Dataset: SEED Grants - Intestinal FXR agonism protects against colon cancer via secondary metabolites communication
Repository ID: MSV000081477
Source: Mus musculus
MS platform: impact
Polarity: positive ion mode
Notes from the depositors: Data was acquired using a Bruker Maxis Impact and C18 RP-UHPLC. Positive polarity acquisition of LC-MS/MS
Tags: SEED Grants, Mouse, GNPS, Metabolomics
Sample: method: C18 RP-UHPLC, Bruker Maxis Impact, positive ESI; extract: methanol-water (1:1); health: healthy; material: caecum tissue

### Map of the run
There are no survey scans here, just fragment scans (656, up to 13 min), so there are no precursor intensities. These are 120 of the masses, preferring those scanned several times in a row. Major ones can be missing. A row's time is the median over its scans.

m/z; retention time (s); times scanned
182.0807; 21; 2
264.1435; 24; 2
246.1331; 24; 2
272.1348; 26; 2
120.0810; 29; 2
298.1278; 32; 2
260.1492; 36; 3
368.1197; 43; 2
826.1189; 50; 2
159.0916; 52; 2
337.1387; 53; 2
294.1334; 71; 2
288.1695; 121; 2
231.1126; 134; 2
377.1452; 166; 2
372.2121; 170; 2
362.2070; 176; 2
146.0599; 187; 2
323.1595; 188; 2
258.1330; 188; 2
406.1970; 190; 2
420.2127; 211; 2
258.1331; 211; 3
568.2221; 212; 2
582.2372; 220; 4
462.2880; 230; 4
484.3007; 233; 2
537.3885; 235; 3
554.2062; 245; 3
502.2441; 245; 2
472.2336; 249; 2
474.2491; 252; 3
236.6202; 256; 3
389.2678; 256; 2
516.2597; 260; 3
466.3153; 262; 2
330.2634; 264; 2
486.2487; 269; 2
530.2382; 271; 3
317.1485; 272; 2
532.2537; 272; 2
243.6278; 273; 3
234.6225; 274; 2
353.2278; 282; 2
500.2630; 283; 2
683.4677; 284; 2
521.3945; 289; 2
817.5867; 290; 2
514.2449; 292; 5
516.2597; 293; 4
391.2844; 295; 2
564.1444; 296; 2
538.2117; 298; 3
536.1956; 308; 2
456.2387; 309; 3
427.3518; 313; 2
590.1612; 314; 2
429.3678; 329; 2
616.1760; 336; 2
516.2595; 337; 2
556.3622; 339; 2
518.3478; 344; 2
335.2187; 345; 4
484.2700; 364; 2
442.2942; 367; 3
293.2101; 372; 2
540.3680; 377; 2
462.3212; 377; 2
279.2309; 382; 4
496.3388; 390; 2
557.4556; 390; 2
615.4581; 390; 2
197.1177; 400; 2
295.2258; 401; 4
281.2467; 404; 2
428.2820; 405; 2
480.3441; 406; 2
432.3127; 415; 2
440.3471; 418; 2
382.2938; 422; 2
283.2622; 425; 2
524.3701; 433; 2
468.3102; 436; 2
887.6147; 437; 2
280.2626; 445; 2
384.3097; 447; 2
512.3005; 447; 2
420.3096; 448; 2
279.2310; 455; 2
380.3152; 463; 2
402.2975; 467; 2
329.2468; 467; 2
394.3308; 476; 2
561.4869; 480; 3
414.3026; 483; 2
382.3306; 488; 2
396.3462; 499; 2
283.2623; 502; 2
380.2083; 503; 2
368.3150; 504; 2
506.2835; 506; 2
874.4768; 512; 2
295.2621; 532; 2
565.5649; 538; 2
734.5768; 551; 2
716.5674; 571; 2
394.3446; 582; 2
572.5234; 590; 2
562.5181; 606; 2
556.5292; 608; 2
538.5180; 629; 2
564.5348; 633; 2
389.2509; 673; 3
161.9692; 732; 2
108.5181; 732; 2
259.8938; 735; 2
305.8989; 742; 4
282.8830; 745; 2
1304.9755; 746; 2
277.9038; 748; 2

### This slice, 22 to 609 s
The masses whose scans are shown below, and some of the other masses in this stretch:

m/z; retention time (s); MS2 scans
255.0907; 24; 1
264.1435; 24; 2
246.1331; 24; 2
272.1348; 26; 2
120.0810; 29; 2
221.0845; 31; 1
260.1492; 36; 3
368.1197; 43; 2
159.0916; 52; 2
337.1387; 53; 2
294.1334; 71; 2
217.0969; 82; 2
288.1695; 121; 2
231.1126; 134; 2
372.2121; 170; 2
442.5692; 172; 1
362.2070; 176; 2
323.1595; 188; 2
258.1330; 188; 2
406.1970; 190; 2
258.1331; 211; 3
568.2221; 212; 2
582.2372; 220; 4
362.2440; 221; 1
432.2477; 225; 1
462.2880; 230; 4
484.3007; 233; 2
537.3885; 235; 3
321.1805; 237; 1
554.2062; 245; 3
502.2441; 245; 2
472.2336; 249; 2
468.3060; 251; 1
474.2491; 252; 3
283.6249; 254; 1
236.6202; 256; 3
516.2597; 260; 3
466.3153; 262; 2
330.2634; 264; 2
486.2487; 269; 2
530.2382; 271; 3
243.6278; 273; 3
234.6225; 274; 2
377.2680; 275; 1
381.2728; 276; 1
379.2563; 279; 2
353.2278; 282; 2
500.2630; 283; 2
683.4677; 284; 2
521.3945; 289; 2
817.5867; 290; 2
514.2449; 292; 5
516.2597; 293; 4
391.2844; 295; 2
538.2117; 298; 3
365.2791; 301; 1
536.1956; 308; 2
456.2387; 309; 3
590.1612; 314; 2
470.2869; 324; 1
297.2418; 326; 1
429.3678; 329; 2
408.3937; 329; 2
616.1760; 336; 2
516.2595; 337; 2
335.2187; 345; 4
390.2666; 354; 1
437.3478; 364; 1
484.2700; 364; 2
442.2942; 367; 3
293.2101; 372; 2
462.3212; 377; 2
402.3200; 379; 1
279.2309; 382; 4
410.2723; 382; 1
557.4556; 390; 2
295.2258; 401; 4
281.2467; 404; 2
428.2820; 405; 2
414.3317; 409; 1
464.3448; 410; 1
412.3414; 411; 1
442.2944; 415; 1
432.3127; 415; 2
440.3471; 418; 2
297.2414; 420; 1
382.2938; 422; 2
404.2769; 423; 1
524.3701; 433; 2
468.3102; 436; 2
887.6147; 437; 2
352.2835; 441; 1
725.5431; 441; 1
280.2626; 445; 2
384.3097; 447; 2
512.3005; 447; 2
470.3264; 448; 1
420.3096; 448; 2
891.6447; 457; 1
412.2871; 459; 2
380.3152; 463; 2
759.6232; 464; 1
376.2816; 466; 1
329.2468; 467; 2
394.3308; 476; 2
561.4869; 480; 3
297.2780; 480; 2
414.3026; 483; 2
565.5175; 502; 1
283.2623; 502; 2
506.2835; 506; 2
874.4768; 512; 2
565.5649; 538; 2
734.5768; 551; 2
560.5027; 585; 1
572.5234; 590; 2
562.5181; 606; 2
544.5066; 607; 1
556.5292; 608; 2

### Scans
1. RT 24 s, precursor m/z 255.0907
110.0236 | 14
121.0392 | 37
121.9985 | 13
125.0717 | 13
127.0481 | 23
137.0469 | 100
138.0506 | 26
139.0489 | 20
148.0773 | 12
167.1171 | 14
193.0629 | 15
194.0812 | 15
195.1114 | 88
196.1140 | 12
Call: Fragments with one fitting formula: 110.0236 C5H4NO2+.

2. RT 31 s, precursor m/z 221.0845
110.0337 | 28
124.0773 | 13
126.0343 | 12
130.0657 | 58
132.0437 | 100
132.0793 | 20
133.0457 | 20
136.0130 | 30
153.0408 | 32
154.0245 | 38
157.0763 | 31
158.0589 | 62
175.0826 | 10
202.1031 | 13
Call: Fragments with one fitting formula: 157.0763 C10H9N2+, 130.0657 C9H8N+.

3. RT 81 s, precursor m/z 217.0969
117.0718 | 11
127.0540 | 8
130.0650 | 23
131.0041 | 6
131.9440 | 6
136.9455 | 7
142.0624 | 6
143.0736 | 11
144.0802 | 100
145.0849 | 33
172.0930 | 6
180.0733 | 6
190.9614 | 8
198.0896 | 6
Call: C12H13N2O2+; most likely C12H12N2O2 as [M+H]+. No structure assigned.
Assigned peaks: 144.0802 C10H10N+ loss of C2H3NO2 | 143.0736 C10H9N+• | 130.0650 C9H8N+ loss of C3H5NO2 | 127.0540 C10H7+ loss of C2H6N2O2
Ranked candidates for C12H12N2O2 [M+H]+: N-[2-(1H-indol-3-yl)ethyl]-2-oxoacetamide, O=CC(=O)NCCc1c[nH]c2ccccc12 (0.15) | not listed (0.85)

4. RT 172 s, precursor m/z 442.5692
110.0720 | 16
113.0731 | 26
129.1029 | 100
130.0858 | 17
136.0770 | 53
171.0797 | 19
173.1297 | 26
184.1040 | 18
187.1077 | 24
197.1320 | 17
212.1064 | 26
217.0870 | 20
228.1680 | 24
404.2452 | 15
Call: Unassigned.

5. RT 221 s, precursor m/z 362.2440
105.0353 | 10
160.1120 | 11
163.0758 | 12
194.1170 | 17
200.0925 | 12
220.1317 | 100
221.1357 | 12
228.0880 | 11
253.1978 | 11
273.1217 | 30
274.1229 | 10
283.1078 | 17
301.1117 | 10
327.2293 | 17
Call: Fragments with one fitting formula: 160.1120 C11H14N+.

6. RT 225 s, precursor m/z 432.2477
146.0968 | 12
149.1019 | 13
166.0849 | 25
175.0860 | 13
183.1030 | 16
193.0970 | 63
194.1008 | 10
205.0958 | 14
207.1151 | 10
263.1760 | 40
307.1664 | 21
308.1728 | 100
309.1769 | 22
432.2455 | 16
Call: Tentative composition C23H34N3O5+. This ion alone may not settle the call.
Assigned peaks: 432.2455 C23H34N3O5+ (precursor) | 308.1728 C16H24N2O4+• | 307.1664 C16H23N2O4+ | 263.1760 C15H23N2O2+ | 193.0970 C10H13N2O2+ | 175.0860 C10H11N2O+ | 146.0968 C10H12N+

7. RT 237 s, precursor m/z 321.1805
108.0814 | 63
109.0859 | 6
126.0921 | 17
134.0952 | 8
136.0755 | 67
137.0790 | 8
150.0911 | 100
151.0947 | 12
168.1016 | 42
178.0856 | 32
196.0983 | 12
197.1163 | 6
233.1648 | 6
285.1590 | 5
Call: C17H25N2O4+; most likely C17H24N2O4 as [M+H]+. No structure assigned.
Assigned peaks: 285.1590 C17H21N2O2+ loss of 2 H2O | 233.1648 C14H21N2O+ loss of C3H4O3 | 197.1163 C11H17O3+ | 178.0856 C10H12NO2+ | 168.1016 C9H14NO2+ | 150.0911 C9H12NO+ | 136.0755 C8H10NO+ | 126.0921 C7H12NO+ | 108.0814 C7H10N+

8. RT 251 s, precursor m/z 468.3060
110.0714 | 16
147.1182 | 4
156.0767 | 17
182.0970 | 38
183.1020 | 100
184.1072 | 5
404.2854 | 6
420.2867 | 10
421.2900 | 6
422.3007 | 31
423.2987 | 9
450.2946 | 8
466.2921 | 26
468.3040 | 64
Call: Ion formula C24H42N3O6+; adduct and structure open.
Assigned peaks: 468.3040 C24H42N3O6+ (precursor) | 450.2946 C24H40N3O5+ loss of H2O | 422.3007 C23H40N3O4+ loss of CH2O2 | 420.2867 C23H38N3O4+ loss of CH4O2 | 183.1020 C10H15O3+ | 182.0970 C13H12N+ | 156.0767 C6H10N3O2+ | 110.0714 C5H8N3+

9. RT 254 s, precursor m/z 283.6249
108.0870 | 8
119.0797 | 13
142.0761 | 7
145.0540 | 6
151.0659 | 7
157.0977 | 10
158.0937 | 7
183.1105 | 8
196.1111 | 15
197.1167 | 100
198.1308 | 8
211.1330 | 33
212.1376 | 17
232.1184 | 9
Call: Unknown.

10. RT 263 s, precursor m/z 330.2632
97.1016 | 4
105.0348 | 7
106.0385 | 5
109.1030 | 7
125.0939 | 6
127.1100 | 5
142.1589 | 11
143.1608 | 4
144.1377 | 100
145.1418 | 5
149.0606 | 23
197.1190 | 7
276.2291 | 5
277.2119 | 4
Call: Ion formula C18H36NO4+; adduct and structure open.
Assigned peaks: 149.0606 C9H9O2+ | 144.1377 C8H18NO+ | 142.1589 C9H20N+ | 97.1016 C7H13+

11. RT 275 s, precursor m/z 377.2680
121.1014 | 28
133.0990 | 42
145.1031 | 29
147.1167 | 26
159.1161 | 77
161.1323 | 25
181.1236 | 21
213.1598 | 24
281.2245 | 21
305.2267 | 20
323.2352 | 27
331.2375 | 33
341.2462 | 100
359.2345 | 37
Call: Ion formula C23H37O4+; adduct and structure open. Class: Steroids and steroid derivatives.
Assigned peaks: 341.2462 C23H33O2+ loss of 2 H2O | 305.2267 C23H29+ | 161.1323 C12H17+ | 159.1161 C12H15+ | 147.1167 C11H15+ | 121.1014 C9H13+
Ranked candidates for C23H36O4 [M+H]+: CC(CC(=O)O)C1CCC2C3CC(O)C4CC(=O)CCC4(C)C3CCC12C (0.08) | CC(CC(=O)O)C1CCC2C3C=CC4CC(O)CCC4(C)C3CC(O)C12C (0.04) | not listed (0.88)

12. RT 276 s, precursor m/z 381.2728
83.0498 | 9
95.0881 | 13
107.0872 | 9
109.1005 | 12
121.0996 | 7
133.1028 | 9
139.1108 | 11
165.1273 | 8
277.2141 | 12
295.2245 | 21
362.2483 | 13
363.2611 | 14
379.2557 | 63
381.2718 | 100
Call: Fragments with one fitting formula: 165.1273 C11H17O+, 109.1005 C8H13+.

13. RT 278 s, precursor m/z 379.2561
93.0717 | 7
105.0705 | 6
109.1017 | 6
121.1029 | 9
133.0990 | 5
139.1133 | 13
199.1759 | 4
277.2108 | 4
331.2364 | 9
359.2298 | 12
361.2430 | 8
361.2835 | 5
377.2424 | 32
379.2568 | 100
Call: Fragments with one fitting formula: 109.1017 C8H13+, 105.0705 C8H9+.

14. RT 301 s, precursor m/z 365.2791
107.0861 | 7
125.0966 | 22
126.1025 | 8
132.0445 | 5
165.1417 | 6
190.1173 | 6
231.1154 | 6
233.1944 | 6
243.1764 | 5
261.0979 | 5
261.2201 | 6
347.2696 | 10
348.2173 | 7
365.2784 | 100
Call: Tentative composition C21H37N2O3+.

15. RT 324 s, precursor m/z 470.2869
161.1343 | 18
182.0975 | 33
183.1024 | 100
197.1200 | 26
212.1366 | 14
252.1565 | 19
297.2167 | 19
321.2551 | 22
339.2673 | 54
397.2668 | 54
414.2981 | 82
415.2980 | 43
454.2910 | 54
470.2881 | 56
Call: Ion formula C26H41NNaO5+; adduct and structure open. Class: Steroids and steroid derivatives. This ion alone may not settle the call.
Assigned peaks: 470.2881 C26H41NNaO5+ (precursor) | 414.2981 C24H41NNaO3+ loss of C2O2 | 339.2673 C24H35O+ | 252.1565 C12H23NNaO3+ | 197.1200 C14H15N+• | 183.1024 C10H15O3+

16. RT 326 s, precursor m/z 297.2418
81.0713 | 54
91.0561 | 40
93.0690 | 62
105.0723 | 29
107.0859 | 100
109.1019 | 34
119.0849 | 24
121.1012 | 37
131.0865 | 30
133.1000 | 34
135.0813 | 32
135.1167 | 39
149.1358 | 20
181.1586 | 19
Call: Ion formula C18H33O3+; adduct and structure open.
Assigned peaks: 181.1586 C12H21O+ | 135.1167 C10H15+ | 135.0813 C9H11O+ | 121.1012 C9H13+ | 119.0849 C9H11+ | 109.1019 C8H13+ | 107.0859 C8H11+ | 93.0690 C7H9+

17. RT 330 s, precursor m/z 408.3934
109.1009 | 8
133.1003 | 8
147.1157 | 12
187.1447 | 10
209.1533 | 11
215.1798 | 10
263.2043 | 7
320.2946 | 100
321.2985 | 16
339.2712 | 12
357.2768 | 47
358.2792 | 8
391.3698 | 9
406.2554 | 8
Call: C25H50N3O+; most likely C25H49N3O as [M+H]+. No structure assigned.
Assigned peaks: 391.3698 C25H47N2O+ loss of NH3 | 320.2946 C21H38NO+ loss of C4H12N2 | 215.1798 C16H23+ | 133.1003 C10H13+ | 109.1009 C8H13+

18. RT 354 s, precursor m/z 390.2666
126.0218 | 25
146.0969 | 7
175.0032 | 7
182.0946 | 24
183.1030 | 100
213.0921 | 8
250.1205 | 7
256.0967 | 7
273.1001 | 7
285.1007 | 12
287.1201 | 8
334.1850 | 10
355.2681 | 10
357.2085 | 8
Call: Fragments with one fitting formula: 146.0969 C10H12N+.

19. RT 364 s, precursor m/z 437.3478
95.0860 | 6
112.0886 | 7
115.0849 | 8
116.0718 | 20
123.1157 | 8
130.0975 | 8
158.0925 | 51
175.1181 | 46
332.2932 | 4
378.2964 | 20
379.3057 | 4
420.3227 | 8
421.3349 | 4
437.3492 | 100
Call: C24H45N4O3+; most likely C24H44N4O3 as [M+H]+. No structure assigned. Class: Carboxylic acids and derivatives.
Assigned peaks: 437.3492 C24H45N4O3+ (precursor) | 420.3227 C24H42N3O3+ loss of NH3 | 379.3057 C21H39N4O2+ loss of C3H6O | 175.1181 C6H15N4O2+ | 158.0925 C6H12N3O2+ | 130.0975 C5H12N3O+ | 95.0860 C7H11+

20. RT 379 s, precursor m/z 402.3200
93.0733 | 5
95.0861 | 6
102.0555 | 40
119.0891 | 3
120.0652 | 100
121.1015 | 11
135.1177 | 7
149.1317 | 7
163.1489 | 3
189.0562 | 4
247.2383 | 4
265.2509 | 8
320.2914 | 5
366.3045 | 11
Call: Ion formula C22H44NO5+; adduct and structure open. Class: Carboxylic acids and derivatives.
Assigned peaks: 149.1317 C11H17+ | 135.1177 C10H15+ | 121.1015 C9H13+ | 120.0652 C4H10NO3+ | 102.0555 C4H8NO2+ | 95.0861 C7H11+

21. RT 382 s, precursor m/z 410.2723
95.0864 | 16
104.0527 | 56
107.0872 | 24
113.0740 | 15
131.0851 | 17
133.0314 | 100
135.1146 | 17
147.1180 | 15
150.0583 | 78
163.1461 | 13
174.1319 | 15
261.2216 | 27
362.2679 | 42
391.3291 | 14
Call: C23H40NO3S+; most likely C23H39NO3S as [M+H]+. No structure assigned.
Assigned peaks: 362.2679 C22H36NO3+ loss of CH4S | 261.2216 C18H29O+ | 174.1319 C9H20NS+ | 150.0583 C5H12NO2S+ | 133.0314 C5H9O2S+ | 131.0851 C10H11+ | 104.0527 C4H10NS+ | 95.0864 C7H11+

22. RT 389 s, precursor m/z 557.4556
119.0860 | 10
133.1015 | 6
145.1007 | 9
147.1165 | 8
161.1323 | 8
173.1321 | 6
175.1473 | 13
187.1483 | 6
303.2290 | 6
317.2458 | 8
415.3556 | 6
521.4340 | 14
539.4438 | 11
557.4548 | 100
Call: Tentative composition C36H61O4+.
Assigned peaks: 557.4548 C36H61O4+ (precursor) | 539.4438 C36H59O3+ loss of H2O | 521.4340 C36H57O2+ loss of 2 H2O | 415.3556 C28H47O2+ | 187.1483 C14H19+ | 175.1473 C13H19+ | 173.1321 C13H17+ | 161.1323 C12H17+ | 147.1165 C11H15+ | 145.1007 C11H13+ | 133.1015 C10H13+ | 119.0860 C9H11+

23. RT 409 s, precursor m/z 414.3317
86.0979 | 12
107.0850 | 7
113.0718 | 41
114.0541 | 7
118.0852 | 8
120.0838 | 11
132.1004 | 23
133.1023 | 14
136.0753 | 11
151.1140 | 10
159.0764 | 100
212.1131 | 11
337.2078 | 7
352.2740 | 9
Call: C22H44N3O4+; most likely C22H43N3O4 as [M+H]+. No structure assigned. Class: Carboxylic acids and derivatives.
Assigned peaks: 159.0764 C6H11N2O3+ | 136.0753 C8H10NO+ | 118.0852 C5H12NO2+ | 114.0541 C5H8NO2+ | 113.0718 C5H9N2O+ | 107.0850 C8H11+
Ranked candidates for C22H43N3O4 [M+H]+: Citrulline-C16:0, CCCCCCCCCCCCCCCC(=O)NC(CCCNC(N)=O)C(=O)O (in silico) (0.10) | not listed (0.90)

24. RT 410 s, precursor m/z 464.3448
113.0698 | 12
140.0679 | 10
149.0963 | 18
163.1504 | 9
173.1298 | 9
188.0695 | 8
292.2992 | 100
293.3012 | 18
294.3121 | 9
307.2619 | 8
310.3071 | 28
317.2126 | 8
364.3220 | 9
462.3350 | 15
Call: C26H46N3O4+; most likely C26H45N3O4 as [M+H]+. No structure assigned. This scan alone may not settle the call.
Assigned peaks: 364.3220 C23H42NO2+ | 292.2992 C20H38N+ | 149.0963 C10H13O+

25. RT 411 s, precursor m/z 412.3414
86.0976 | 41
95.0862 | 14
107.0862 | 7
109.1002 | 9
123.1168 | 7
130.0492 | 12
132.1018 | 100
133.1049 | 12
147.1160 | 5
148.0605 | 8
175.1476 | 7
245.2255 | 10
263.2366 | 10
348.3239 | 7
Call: Ion formula C24H46NO4+; adduct and structure open.
Assigned peaks: 263.2366 C18H31O+ | 175.1476 C13H19+ | 148.0605 C5H10NO4+ | 147.1160 C11H15+ | 132.1018 C6H14NO2+ | 130.0492 C5H8NO3+ | 123.1168 C9H15+ | 109.1002 C8H13+ | 107.0862 C8H11+ | 95.0862 C7H11+

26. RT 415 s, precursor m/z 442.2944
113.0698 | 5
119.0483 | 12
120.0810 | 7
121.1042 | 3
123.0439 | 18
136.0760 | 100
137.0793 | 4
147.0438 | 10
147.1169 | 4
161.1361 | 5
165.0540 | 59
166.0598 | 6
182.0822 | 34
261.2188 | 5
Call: C27H40NO4+; most likely C27H39NO4 as [M+H]+. No structure assigned.
Assigned peaks: 165.0540 C9H9O3+ | 147.0438 C9H7O2+ | 136.0760 C8H10NO+ | 123.0439 C7H7O2+ | 120.0810 C8H10N+ | 119.0483 C8H7O+

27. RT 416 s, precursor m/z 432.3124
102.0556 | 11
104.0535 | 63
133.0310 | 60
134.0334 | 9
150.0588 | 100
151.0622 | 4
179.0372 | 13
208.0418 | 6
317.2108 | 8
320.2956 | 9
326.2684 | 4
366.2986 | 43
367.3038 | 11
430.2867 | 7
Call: C23H46NO4S+; most likely C23H45NO4S as [M+H]+. No structure assigned. Class: Carboxylic acids and derivatives.
Assigned peaks: 366.2986 C22H40NO3+ | 326.2684 C19H36NO3+ | 320.2956 C21H38NO+ | 179.0372 C6H11O4S+ | 150.0588 C5H12NO2S+ | 133.0310 C5H9O2S+ | 104.0535 C4H10NS+ | 102.0556 C4H8NO2+
Ranked candidates for C23H45NO4S [M+H]+: CCCCCCC(O)CCCCCCCCCCC(=O)NC(CCSC)C(=O)O (in silico) (0.17) | not listed (0.83)

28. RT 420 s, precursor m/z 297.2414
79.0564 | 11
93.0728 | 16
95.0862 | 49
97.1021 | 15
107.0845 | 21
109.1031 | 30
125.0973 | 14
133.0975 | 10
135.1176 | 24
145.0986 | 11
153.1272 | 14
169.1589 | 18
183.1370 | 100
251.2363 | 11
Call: Ion formula C18H33O3+; adduct and structure open.
Assigned peaks: 251.2363 C17H31O+ loss of CH2O2 | 183.1370 C11H19O2+ | 169.1589 C11H21O+ | 153.1272 C10H17O+ | 135.1176 C10H15+ | 107.0845 C8H11+ | 97.1021 C7H13+ | 95.0862 C7H11+

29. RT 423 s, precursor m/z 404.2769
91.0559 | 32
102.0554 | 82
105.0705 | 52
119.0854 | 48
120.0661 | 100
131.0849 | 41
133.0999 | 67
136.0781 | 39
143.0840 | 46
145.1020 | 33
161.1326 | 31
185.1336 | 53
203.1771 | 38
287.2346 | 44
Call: Ion formula C22H39NNaO4+; adduct and structure open. This ion alone may not settle the call.
Assigned peaks: 287.2346 C18H32NaO+ | 161.1326 C12H17+ | 145.1020 C11H13+ | 131.0849 C10H11+ | 120.0661 C4H10NO3+ | 119.0854 C9H11+ | 105.0705 C8H9+ | 102.0554 C4H8NO2+

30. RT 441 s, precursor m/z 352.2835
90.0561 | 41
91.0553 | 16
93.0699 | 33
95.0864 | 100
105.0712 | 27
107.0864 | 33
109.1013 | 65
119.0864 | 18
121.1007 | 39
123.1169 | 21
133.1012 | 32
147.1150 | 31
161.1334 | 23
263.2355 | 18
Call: C21H37NO3, seen as [M+H]+: FA 18:2 amide of alanine.
Assigned peaks: 133.1012 C10H13+ | 123.1169 C9H15+ | 121.1007 C9H13+ | 119.0864 C9H11+ | 109.1013 C8H13+ | 107.0864 C8H11+ | 95.0864 C7H11+ | 93.0699 C7H9+

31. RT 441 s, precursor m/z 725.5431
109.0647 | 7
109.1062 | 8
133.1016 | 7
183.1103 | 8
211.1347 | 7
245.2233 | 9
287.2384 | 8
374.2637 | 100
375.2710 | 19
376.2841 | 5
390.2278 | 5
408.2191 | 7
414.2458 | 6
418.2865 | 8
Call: Appears at about the same time as scan 30, and together they fit one molecule, C21H37NO3, as [M+H]+ there and [2M+Na]+ here. That would make the ion C42H74N2NaO6+.

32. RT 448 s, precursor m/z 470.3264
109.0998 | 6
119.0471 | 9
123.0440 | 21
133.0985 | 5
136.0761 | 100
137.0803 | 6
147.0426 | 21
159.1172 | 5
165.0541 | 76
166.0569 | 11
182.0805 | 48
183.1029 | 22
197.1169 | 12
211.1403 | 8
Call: C29H44NO4+; most likely C29H43NO4 as [M+H]+. No structure assigned. Class: Carboxylic acids and derivatives.
Assigned peaks: 197.1169 C11H17O3+ | 182.0805 C9H12NO3+ | 165.0541 C9H9O3+ | 159.1172 C12H15+ | 136.0761 C8H10NO+ | 123.0440 C7H7O2+

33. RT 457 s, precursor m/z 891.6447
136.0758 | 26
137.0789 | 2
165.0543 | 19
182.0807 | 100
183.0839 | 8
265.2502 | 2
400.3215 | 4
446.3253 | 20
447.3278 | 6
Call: A weak lead: FA 18:1 amide of tyrosine, C27H43NO4, [2M+H]+. This ion alone may not settle the call.
Assigned peaks: 446.3253 C27H44NO4+ | 182.0807 C9H12NO3+ | 165.0543 C9H9O3+ | 136.0758 C8H10NO+

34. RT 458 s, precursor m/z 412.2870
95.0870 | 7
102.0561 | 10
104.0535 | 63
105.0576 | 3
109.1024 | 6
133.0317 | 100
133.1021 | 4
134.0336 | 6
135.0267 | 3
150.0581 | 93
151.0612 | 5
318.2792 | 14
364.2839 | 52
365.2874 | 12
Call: Ion formula C23H42NO3S+; adduct and structure open. Class: Carboxylic acids and derivatives.
Assigned peaks: 364.2839 C22H38NO3+ loss of CH4S | 318.2792 C21H36NO+ loss of C2H6O2S | 150.0581 C5H12NO2S+ | 133.1021 C10H13+ | 133.0317 C5H9O2S+ | 104.0535 C4H10NS+

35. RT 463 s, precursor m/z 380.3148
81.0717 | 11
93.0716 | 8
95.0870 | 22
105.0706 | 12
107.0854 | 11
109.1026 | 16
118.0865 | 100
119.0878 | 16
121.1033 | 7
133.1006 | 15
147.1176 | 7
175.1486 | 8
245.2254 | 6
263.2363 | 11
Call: Ion formula C23H42NO3+; adduct and structure open. Class: Carboxylic acids and derivatives.
Assigned peaks: 263.2363 C18H31O+ | 245.2254 C18H29+ | 175.1486 C13H19+ | 147.1176 C11H15+ | 133.1006 C10H13+ | 118.0865 C5H12NO2+ | 107.0854 C8H11+ | 105.0706 C8H9+

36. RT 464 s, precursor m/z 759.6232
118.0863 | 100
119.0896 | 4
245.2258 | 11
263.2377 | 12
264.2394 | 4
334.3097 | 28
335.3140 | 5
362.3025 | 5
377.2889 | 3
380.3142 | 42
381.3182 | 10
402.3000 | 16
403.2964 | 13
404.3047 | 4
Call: Ion formula C46H83N2O6+; adduct and structure open.
Assigned peaks: 403.2964 C24H39N2O3+ | 402.3000 C25H40NO3+ | 380.3142 C23H42NO3+ | 334.3097 C22H40NO+ | 263.2377 C18H31O+ | 245.2258 C18H29+ | 118.0863 C5H12NO2+

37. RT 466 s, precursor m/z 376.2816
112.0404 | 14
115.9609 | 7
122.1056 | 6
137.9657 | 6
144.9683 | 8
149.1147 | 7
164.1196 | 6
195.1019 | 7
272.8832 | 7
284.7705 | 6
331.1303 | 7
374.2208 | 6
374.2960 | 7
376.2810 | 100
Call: Tentative composition C21H39NNaO3+. This ion alone may not settle the call.

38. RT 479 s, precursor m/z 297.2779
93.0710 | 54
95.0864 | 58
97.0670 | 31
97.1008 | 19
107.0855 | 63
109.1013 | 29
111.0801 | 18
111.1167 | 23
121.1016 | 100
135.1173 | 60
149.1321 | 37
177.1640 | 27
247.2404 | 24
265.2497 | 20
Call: Lipid FA 18:1 methyl ester (C19H36O2, [M+H]+); chains and positions are not fixed.
Assigned peaks: 149.1321 C11H17+ | 135.1173 C10H15+ | 121.1016 C9H13+ | 111.1167 C8H15+ | 111.0801 C7H11O+ | 109.1013 C8H13+ | 107.0855 C8H11+ | 97.1008 C7H13+ | 95.0864 C7H11+

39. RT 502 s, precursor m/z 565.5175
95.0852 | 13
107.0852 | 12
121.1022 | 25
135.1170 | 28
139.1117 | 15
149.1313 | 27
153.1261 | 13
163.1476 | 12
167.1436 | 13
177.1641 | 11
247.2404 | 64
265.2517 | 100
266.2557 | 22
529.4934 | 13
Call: Ion formula C36H69O4+; adduct and structure open.
Assigned peaks: 265.2517 C18H33O+ | 177.1641 C13H21+ | 167.1436 C11H19O+ | 163.1476 C12H19+ | 139.1117 C9H15O+ | 135.1170 C10H15+ | 107.0852 C8H11+ | 95.0852 C7H11+

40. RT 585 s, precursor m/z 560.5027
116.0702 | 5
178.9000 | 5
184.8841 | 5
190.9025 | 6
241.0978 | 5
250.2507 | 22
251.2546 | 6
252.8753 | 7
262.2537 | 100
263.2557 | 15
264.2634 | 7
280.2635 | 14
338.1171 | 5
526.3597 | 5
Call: A weak lead: Cer 36:4;O2, C36H65NO3, [M+H]+. This scan alone may not settle the call.
Assigned peaks: 280.2635 C18H34NO+ | 262.2537 C18H32N+ | 116.0702 C5H10NO2+

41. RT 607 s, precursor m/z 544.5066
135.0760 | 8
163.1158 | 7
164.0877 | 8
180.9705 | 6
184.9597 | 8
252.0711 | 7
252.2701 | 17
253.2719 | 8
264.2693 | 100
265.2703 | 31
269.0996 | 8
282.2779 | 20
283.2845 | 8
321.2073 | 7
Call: Cer 18:1;O2/18:2, C36H67NO3, [M+H-H2O]+; ceramide by its class-specific fragments. Double-bond positions are not determined.
Assigned peaks: 282.2779 C18H36NO+ | 264.2693 C18H34N+

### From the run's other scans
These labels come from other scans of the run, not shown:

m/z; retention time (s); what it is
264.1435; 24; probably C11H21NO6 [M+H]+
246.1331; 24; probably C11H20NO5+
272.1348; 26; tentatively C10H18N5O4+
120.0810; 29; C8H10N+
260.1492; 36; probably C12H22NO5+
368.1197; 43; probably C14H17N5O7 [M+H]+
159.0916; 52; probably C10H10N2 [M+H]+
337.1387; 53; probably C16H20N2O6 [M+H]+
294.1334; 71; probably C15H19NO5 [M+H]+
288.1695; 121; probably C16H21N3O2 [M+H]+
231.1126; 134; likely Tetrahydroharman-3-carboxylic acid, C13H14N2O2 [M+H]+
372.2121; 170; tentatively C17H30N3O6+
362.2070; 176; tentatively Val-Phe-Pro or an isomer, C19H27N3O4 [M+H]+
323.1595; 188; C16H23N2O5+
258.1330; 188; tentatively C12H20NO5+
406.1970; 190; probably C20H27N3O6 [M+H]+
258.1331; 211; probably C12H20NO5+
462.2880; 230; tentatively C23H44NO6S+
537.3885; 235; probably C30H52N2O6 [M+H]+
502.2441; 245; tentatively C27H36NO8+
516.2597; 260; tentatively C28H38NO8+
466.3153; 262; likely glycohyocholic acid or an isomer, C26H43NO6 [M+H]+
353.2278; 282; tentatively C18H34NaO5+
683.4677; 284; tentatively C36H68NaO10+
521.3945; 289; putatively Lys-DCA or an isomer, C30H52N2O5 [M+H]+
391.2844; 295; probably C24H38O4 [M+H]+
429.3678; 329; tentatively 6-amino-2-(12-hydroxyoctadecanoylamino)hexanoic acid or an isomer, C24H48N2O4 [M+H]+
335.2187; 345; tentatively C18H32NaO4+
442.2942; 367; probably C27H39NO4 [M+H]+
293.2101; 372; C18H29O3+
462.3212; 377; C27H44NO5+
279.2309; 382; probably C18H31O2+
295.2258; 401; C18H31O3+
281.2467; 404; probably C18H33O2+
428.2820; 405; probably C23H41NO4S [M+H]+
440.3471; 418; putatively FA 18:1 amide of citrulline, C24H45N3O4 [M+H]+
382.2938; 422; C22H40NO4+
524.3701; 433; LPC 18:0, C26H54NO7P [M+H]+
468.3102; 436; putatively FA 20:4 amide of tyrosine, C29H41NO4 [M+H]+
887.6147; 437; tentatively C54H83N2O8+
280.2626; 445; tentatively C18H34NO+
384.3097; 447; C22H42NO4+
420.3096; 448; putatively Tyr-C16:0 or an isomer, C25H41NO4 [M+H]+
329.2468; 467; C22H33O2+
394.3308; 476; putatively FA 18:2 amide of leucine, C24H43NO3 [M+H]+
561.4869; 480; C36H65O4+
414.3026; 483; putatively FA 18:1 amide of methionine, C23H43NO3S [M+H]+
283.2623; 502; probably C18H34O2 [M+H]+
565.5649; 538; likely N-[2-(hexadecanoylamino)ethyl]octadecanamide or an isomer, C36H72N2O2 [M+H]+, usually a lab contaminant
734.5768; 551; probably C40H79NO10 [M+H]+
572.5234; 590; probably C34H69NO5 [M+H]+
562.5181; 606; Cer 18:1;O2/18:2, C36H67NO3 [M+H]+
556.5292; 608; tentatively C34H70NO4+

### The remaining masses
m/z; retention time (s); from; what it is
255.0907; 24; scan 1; unknown
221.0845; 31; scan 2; unknown
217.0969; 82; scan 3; probably C12H12N2O2 [M+H]+
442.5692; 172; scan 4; unknown
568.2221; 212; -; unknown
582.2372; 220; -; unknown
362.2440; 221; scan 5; unknown
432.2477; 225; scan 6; tentatively C23H34N3O5+
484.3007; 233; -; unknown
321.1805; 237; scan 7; probably C17H24N2O4 [M+H]+
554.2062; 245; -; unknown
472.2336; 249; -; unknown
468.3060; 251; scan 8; C24H42N3O6+
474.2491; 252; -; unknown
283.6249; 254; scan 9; unknown
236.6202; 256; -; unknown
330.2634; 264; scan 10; C18H36NO4+
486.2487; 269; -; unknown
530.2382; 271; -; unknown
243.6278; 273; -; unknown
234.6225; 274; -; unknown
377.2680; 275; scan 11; C23H37O4+
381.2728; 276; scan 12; unknown
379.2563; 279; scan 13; unknown
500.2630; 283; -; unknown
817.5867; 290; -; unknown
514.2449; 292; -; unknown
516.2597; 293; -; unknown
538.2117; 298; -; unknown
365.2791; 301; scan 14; tentatively C21H37N2O3+
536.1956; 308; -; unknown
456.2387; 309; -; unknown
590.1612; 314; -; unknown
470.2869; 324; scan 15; probably C26H41NNaO5+
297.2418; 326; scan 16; C18H33O3+
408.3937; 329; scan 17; probably C25H49N3O [M+H]+
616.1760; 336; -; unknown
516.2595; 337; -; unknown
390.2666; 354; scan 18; unknown
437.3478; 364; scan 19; probably C24H44N4O3 [M+H]+
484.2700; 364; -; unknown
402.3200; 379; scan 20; C22H44NO5+
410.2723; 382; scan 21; probably C23H39NO3S [M+H]+
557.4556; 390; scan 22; tentatively C36H61O4+
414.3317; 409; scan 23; probably C22H43N3O4 [M+H]+
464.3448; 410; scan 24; probably C26H45N3O4 [M+H]+
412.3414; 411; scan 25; C24H46NO4+
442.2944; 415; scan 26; probably C27H39NO4 [M+H]+
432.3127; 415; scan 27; probably C23H45NO4S [M+H]+
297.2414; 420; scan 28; C18H33O3+
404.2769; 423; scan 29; probably C22H39NNaO4+
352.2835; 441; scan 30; putatively FA 18:2 amide of alanine, C21H37NO3 [M+H]+
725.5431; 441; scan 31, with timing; probably [2M+Na]+ of the molecule that gives 352.2835 (putatively FA 18:2 amide of alanine)
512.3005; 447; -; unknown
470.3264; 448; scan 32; probably C29H43NO4 [M+H]+
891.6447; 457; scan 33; tentatively FA 18:1 amide of tyrosine, C27H43NO4 [2M+H]+
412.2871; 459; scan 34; C23H42NO3S+
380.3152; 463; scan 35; C23H42NO3+
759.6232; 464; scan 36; C46H83N2O6+
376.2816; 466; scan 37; tentatively C21H39NNaO3+
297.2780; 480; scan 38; FA 18:1 methyl ester, C19H36O2 [M+H]+
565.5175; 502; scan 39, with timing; probably [2M+H]+ of the molecule that gives 283.2623 (C18H34O2)
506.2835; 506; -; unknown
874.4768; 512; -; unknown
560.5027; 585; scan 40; tentatively Cer 36:4;O2, C36H65NO3 [M+H]+
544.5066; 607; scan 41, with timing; probably [M+H-H2O]+ of the molecule that gives 562.5181 (Cer 18:1;O2/18:2)

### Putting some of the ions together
- At 441 s, 2 masses probably come from one molecule, putatively FA 18:2 amide of alanine (C21H37NO3): 352.2835 [M+H]+ and 725.5431 [2M+Na]+.
- At 502 s, 2 masses probably come from one molecule, C18H34O2: 283.2623 [M+H]+ and 565.5175 [2M+H]+.
- At 606 s, 2 masses probably come from one molecule, Cer 18:1;O2/18:2 (C36H67NO3): 562.5181 [M+H]+ and 544.5066 [M+H-H2O]+.